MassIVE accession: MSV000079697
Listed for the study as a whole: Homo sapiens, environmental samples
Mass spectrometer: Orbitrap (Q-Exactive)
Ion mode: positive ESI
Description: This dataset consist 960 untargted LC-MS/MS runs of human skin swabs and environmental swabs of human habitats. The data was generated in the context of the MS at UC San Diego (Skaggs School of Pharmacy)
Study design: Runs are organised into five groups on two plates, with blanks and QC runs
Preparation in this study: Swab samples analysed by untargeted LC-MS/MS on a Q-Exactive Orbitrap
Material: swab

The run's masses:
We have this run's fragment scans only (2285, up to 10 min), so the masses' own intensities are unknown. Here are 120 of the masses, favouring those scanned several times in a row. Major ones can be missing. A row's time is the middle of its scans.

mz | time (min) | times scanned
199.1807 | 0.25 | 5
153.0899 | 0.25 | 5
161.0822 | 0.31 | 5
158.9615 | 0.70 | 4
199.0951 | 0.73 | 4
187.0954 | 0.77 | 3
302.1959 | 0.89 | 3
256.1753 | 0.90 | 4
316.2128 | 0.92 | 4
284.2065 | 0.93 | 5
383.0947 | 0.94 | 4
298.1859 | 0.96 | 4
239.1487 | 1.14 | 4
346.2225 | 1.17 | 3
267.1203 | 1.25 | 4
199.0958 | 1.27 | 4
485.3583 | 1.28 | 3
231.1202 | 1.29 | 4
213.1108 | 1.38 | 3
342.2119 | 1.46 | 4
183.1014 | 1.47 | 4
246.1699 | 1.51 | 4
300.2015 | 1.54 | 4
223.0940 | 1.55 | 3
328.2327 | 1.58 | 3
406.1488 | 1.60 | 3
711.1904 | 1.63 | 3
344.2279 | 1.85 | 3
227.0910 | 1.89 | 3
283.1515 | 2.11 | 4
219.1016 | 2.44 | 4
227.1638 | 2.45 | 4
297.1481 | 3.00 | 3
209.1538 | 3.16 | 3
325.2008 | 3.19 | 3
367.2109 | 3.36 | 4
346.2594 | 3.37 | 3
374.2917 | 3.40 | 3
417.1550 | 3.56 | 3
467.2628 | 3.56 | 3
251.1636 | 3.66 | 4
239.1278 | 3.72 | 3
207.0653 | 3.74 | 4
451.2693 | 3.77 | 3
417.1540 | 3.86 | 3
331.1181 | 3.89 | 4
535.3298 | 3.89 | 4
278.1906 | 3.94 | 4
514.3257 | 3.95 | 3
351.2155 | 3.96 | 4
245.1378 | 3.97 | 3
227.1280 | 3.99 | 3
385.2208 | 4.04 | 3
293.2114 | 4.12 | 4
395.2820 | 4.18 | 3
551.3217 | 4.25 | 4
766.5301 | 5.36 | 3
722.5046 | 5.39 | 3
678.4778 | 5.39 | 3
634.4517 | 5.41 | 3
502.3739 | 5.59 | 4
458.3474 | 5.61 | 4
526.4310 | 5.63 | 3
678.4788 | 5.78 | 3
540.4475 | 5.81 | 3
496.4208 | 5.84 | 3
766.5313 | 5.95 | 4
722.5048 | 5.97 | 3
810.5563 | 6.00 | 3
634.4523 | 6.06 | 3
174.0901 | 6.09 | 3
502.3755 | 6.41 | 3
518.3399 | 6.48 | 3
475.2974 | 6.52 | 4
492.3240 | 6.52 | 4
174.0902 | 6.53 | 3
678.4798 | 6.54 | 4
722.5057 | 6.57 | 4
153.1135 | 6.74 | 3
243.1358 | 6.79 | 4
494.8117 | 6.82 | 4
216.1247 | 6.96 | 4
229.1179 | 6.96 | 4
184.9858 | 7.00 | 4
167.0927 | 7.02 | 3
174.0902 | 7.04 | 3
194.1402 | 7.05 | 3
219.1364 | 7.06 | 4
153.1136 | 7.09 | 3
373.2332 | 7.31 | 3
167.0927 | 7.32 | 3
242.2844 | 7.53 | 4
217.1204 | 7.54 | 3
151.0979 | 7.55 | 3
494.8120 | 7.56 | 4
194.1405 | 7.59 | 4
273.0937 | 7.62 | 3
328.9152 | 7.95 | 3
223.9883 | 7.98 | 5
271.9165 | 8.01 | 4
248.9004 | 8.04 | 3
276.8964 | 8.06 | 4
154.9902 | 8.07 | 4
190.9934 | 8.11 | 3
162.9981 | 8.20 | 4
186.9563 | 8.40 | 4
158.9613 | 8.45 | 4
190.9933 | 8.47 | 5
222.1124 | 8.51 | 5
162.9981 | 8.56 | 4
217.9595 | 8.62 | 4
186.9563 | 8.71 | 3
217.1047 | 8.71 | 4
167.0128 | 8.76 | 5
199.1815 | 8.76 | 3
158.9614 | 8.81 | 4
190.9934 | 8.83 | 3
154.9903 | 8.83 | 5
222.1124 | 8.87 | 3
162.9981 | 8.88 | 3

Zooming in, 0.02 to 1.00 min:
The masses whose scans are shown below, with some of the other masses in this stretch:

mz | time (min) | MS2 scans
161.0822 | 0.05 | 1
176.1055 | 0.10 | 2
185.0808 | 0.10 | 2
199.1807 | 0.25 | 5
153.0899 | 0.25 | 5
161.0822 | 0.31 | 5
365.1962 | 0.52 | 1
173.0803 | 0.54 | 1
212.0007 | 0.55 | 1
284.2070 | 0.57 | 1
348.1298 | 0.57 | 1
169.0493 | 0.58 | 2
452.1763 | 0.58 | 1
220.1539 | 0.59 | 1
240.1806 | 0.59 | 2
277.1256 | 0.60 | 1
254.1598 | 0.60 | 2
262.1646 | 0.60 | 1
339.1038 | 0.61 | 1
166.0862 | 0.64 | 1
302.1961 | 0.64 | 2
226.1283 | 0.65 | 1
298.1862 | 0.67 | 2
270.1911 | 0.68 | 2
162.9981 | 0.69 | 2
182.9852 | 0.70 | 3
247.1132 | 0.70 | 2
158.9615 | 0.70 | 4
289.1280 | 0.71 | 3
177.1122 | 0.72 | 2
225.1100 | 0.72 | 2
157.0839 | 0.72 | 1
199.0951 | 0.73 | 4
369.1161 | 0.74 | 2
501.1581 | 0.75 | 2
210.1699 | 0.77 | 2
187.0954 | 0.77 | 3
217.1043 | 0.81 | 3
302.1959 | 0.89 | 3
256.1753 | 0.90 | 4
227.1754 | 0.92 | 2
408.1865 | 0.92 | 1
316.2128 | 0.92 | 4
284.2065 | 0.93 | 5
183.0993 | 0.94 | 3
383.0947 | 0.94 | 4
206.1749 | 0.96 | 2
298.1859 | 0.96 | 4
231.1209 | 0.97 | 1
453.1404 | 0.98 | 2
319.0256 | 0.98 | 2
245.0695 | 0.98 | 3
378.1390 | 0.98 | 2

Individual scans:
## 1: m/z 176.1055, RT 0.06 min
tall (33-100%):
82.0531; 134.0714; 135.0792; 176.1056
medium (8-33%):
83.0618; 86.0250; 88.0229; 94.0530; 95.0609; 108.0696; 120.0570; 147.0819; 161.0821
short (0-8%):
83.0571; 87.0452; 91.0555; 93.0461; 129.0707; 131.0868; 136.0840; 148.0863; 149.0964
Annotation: Fragments with one fitting formula: 161.0821 C8H9N4+, 134.0714 C7H8N3+.

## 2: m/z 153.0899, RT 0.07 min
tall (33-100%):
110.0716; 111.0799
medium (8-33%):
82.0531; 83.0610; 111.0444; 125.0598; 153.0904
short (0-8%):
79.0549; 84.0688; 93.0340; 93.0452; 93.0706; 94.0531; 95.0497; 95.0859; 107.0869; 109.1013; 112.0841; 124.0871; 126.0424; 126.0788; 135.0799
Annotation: C9H13O2+; most likely C9H12O2 as [M+H]+. No structure assigned.

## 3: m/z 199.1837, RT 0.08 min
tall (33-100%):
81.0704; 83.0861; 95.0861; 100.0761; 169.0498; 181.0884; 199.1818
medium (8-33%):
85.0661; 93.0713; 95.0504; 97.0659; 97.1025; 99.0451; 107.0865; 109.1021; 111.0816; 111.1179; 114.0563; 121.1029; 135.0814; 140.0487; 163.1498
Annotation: Unassigned.

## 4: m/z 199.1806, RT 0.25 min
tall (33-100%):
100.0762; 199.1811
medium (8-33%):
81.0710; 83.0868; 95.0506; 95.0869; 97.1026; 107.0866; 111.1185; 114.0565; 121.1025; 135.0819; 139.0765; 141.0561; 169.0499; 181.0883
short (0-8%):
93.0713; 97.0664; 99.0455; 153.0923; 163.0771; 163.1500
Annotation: Best ion formula, uncertain: C11H23N2O+. This ion alone may not settle the call.

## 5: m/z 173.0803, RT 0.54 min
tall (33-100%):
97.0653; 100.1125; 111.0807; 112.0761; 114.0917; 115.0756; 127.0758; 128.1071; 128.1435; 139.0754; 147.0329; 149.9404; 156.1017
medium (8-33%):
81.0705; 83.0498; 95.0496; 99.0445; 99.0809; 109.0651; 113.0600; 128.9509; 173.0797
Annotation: Composition C8H13O4+; not identified further. A better scan would help confirm this.

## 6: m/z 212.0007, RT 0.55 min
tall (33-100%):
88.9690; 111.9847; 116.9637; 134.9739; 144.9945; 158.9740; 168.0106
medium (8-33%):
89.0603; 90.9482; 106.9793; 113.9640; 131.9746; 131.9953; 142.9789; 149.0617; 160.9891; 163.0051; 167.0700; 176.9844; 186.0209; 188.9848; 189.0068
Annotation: Probably not a sample metabolite as such: iron adduct ion, FeC7H10NO3+.

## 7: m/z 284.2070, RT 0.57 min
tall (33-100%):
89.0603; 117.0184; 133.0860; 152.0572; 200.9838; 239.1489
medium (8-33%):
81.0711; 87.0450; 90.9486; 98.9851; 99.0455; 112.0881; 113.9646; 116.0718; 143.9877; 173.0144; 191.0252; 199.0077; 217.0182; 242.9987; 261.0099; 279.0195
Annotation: C12H30NO6+; most likely C12H26O6 as [M+NH4]+. No structure assigned. Likely class: Organooxygen compounds. A better scan would help confirm this.
Assigned peaks:
- 239.1489 C10H23O6+ (loss of C2H7N)
- 117.0184 C4H5O4+
- 89.0603 C4H9O2+
- 87.0450 C4H7O2+
Structure candidates for C12H26O6 [M+NH4]+, most likely first:
- 3,6,9,12,15-Pentaoxaheptadecan-1-ol, CCOCCOCCOCCOCCOCCO (0.49)
- not listed (0.51)

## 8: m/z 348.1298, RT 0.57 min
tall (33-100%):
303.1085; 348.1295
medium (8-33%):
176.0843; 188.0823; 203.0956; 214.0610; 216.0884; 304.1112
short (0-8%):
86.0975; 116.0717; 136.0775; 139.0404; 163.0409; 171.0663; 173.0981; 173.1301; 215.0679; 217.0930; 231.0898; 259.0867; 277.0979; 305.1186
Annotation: [M+H]+ of C15H17N5O5; probably Kinetin Riboside, OCC1OC(n2cnc3c(NCc4ccco4)ncnc32)C(O)C1O or a near isomer. A better scan would help confirm this.
Assigned peaks:
- 348.1295 precursor
- 303.1085 C14H15N4O4+ (loss of CH3NO)
- 216.0884 C10H10N5O+
- 214.0610 C11H8N3O2+
- 188.0823 C10H10N3O+
Structure candidates for C15H17N5O5 [M+H]+, most likely first:
- Kinetin Riboside, OCC1OC(n2cnc3c(NCc4ccco4)ncnc32)C(O)C1O (0.38)
- not listed (0.62)

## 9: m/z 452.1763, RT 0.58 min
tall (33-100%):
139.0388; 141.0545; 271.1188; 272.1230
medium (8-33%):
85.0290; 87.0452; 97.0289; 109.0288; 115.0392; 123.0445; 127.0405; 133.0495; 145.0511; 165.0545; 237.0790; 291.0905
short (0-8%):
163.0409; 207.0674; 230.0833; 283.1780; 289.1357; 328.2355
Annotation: Tentatively COc1cc(OC2OC(COC3OCC(O)(CO)C3O)C(O)C(O)C2O)ccc1O or a related isomer (C18H26O12, [M+NH4]+).
Assigned peaks:
- 271.1188 C13H19O6+
- 237.0790 C15H11NO2+•
- 165.0545 C9H9O3+
- 141.0545 C7H9O3+
- 139.0388 C7H7O3+
- 133.0495 C5H9O4+
- 123.0445 C7H7O2+
- 115.0392 C5H7O3+
- 109.0288 C6H5O2+
- 97.0289 C5H5O2+
- 85.0290 C4H5O2+

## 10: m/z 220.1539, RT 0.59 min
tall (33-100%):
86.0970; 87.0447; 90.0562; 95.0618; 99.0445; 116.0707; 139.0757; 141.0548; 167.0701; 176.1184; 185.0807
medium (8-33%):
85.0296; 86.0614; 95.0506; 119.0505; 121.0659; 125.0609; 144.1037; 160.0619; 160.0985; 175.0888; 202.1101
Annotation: Best ion formula, uncertain: C10H22NO4+. A better scan would help confirm this.

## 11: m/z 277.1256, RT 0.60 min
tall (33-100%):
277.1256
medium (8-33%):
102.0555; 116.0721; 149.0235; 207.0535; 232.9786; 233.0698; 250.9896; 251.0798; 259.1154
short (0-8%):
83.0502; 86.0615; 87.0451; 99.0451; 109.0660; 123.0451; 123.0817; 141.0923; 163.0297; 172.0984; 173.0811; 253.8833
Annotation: Best ion formula, uncertain: C10H22NaO7+. A better scan would help confirm this.

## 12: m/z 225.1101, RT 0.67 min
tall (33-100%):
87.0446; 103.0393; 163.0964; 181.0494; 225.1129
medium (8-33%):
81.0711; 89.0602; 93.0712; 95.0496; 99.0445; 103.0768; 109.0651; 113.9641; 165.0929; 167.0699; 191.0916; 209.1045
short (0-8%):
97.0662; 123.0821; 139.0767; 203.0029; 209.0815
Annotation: Best ion formula, uncertain: C12H17O4+.
Assigned peaks:
- 225.1129 precursor
- 209.0815 C11H13O4+ (loss of CH4)
- 181.0494 C9H9O4+ (loss of C3H8)
- 167.0699 C9H11O3+ (loss of C3H6O)
- 109.0651 C7H9O+
- 103.0393 C4H7O3+
- 99.0445 C5H7O2+
- 95.0496 C6H7O+
- 89.0602 C4H9O2+
- 87.0446 C4H7O2+

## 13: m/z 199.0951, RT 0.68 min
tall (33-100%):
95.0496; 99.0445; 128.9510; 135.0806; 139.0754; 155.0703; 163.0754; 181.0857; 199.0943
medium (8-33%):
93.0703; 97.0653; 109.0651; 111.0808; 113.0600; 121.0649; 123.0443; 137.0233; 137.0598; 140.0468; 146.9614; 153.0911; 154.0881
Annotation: Mass differences fit H2O to 181.0857. Fragments with one fitting formula: 155.0703 C8H11O3+, 123.0443 C7H7O2+, 121.0649 C8H9O+, 113.0600 C6H9O2+, 111.0808 C7H11O+, 109.0651 C7H9O+, 99.0445 C5H7O2+, 97.0653 C6H9O+, 95.0496 C6H7O+, 93.0703 C7H9+.

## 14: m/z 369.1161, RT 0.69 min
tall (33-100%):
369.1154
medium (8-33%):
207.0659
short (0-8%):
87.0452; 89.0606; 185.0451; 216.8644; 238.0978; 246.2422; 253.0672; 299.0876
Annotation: C15H22NaO9+; most likely C15H22O9 as [M+Na]+. No structure assigned. A better scan would help confirm this.
Assigned peaks:
- 369.1154 precursor
- 207.0659 C11H11O4+
- 185.0451 C8H9O5+
- 89.0606 C4H9O2+

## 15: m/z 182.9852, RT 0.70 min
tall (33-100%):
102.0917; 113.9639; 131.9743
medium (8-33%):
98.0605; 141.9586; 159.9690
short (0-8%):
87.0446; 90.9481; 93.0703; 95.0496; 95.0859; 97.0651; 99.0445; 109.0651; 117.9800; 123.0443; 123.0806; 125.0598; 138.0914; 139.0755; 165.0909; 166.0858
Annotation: Probably not a sample metabolite as such: iron adduct ion, FeC5H7N2O2+.

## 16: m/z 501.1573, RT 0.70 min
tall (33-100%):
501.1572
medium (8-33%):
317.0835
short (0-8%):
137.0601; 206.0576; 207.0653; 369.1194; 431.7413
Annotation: Tentatively COc1cc(OC)c(OC2OC(COC3OCC(O)(CO)C3O)C(O)C(O)C2O)c(OC)c1 or a related isomer (C20H30O13, [M+Na]+). Likely class: Organooxygen compounds.
Assigned peaks:
- 501.1572 precursor
- 369.1194 C17H21O9+
- 317.0835 C11H18NaO9+
- 207.0653 C11H11O4+
- 206.0576 C11H10O4+•
- 137.0601 C8H9O2+

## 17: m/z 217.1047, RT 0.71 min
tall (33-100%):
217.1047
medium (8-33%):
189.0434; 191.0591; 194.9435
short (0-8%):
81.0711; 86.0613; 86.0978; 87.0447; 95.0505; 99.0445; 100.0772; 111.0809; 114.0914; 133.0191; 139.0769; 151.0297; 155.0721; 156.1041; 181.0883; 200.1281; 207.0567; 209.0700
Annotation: Best ion formula, uncertain: C9H14N4NaO+. A better scan would help confirm this.

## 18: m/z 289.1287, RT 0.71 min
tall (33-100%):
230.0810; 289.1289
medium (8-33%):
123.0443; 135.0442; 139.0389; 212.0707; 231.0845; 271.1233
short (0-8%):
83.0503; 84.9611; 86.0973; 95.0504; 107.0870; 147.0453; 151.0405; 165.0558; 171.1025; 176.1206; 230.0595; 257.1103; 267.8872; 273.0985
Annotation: Best ion formula, uncertain: C14H17N4O3+. A better scan would help confirm this.
Assigned peaks:
- 289.1289 precursor
- 230.0810 C13H12NO3+ (loss of CH5N3)
- 212.0707 C13H10NO2+ (loss of CH7N3O)
- 139.0389 C7H7O3+
- 135.0442 C8H7O2+
- 123.0443 C7H7O2+

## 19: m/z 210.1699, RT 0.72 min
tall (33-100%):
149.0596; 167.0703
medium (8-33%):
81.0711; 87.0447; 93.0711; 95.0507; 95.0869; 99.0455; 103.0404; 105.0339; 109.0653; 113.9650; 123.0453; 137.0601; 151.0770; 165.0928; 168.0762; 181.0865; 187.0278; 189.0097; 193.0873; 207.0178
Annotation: Unknown.

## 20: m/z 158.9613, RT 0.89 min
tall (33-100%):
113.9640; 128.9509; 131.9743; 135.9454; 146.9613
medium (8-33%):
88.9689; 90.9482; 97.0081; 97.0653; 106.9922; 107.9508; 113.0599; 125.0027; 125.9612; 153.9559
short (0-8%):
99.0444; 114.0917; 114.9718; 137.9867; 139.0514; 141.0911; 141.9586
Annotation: Likely salt cluster ion.

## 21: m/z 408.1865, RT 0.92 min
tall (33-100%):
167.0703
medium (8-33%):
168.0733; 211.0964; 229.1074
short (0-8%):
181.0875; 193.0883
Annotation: Tentatively COc1cc(CC(O)CO)cc(OC)c1OC1OC(CO)C(O)C(O)C1O or a related isomer (C17H26O10, [M+NH4]+).
Assigned peaks:
- 229.1074 C11H17O5+
- 211.0964 C11H15O4+
- 167.0703 C9H11O3+

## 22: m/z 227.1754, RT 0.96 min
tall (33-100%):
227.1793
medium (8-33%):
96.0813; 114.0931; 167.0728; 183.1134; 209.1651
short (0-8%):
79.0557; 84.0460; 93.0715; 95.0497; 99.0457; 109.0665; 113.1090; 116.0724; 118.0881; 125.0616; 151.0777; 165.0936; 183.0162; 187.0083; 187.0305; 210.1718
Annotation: The ion at 114.0931 would be the monomer if this is a proton-bound dimer. Mass differences fit H2O to 209.1651. Fragments with one fitting formula: 96.0813 C6H10N+, 95.0497 C6H7O+.

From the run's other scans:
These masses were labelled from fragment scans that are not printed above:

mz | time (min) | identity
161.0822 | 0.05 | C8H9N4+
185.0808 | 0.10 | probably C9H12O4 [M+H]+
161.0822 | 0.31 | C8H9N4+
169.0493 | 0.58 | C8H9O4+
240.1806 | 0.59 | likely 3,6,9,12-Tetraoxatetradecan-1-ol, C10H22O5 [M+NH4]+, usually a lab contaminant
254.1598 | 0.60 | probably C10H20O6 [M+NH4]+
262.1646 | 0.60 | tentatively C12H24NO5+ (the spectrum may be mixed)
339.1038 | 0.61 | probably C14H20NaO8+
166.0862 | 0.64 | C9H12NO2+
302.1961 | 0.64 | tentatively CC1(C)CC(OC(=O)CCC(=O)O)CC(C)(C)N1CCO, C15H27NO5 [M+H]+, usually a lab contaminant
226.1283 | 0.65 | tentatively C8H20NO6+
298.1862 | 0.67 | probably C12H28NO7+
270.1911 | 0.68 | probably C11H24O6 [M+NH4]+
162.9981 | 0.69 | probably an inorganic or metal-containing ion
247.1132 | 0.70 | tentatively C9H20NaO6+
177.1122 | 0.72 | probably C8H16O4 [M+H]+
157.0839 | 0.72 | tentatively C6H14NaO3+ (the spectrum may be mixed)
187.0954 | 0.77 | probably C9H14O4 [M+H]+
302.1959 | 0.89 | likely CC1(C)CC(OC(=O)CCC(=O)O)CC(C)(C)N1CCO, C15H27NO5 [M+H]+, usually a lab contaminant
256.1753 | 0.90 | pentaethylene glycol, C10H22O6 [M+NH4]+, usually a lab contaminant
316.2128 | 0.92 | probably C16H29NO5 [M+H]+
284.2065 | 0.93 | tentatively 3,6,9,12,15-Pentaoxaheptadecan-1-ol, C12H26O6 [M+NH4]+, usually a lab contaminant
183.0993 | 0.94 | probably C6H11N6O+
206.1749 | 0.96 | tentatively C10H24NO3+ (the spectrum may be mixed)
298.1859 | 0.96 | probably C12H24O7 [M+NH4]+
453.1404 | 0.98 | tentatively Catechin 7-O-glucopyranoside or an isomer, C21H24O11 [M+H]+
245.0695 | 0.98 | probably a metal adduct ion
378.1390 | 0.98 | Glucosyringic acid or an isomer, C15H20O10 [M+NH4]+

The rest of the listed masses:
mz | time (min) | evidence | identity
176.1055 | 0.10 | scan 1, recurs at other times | no label (perhaps background, or a peak's tail)
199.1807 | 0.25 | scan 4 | tentatively C11H23N2O+
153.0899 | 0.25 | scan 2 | probably C9H12O2 [M+H]+
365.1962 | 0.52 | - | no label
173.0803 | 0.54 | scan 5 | probably C8H13O4+
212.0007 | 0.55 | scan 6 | probably an iron adduct ion
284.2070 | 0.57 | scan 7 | probably C12H26O6 [M+NH4]+
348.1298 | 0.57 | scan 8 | likely Kinetin Riboside or an isomer, C15H17N5O5 [M+H]+
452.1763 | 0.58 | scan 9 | tentatively COc1cc(OC2OC(COC3OCC(O)(CO)C3O)C(O)C(O)C2O)ccc1O or an isomer, C18H26O12 [M+NH4]+
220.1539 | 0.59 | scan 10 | tentatively C10H22NO4+
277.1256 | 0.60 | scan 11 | tentatively C10H22NaO7+
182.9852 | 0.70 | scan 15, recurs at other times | probably an iron adduct ion (perhaps background, or a peak's tail)
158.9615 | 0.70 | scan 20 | probably a salt cluster ion
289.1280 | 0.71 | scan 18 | tentatively C14H17N4O3+
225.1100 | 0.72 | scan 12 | tentatively C12H17O4+
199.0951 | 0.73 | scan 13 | no label
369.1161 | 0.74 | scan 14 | probably C15H22O9 [M+Na]+
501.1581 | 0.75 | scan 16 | tentatively COc1cc(OC)c(OC2OC(COC3OCC(O)(CO)C3O)C(O)C(O)C2O)c(OC)c1 or an isomer, C20H30O13 [M+Na]+
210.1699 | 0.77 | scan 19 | no label
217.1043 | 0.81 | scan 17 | tentatively C9H14N4NaO+
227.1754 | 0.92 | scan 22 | no label
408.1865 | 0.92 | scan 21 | tentatively COc1cc(CC(O)CO)cc(OC)c1OC1OC(CO)C(O)C(O)C1O or an isomer, C17H26O10 [M+NH4]+
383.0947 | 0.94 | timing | probably [M+Na]+ of the molecule that gives 378.1390 (Glucosyringic acid or an isomer)
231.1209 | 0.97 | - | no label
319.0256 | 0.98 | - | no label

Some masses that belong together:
- At 0.98 min, 2 masses probably come from one molecule, Glucosyringic acid or an isomer (C15H20O10): 378.1390 [M+NH4]+ and 383.0947 [M+Na]+.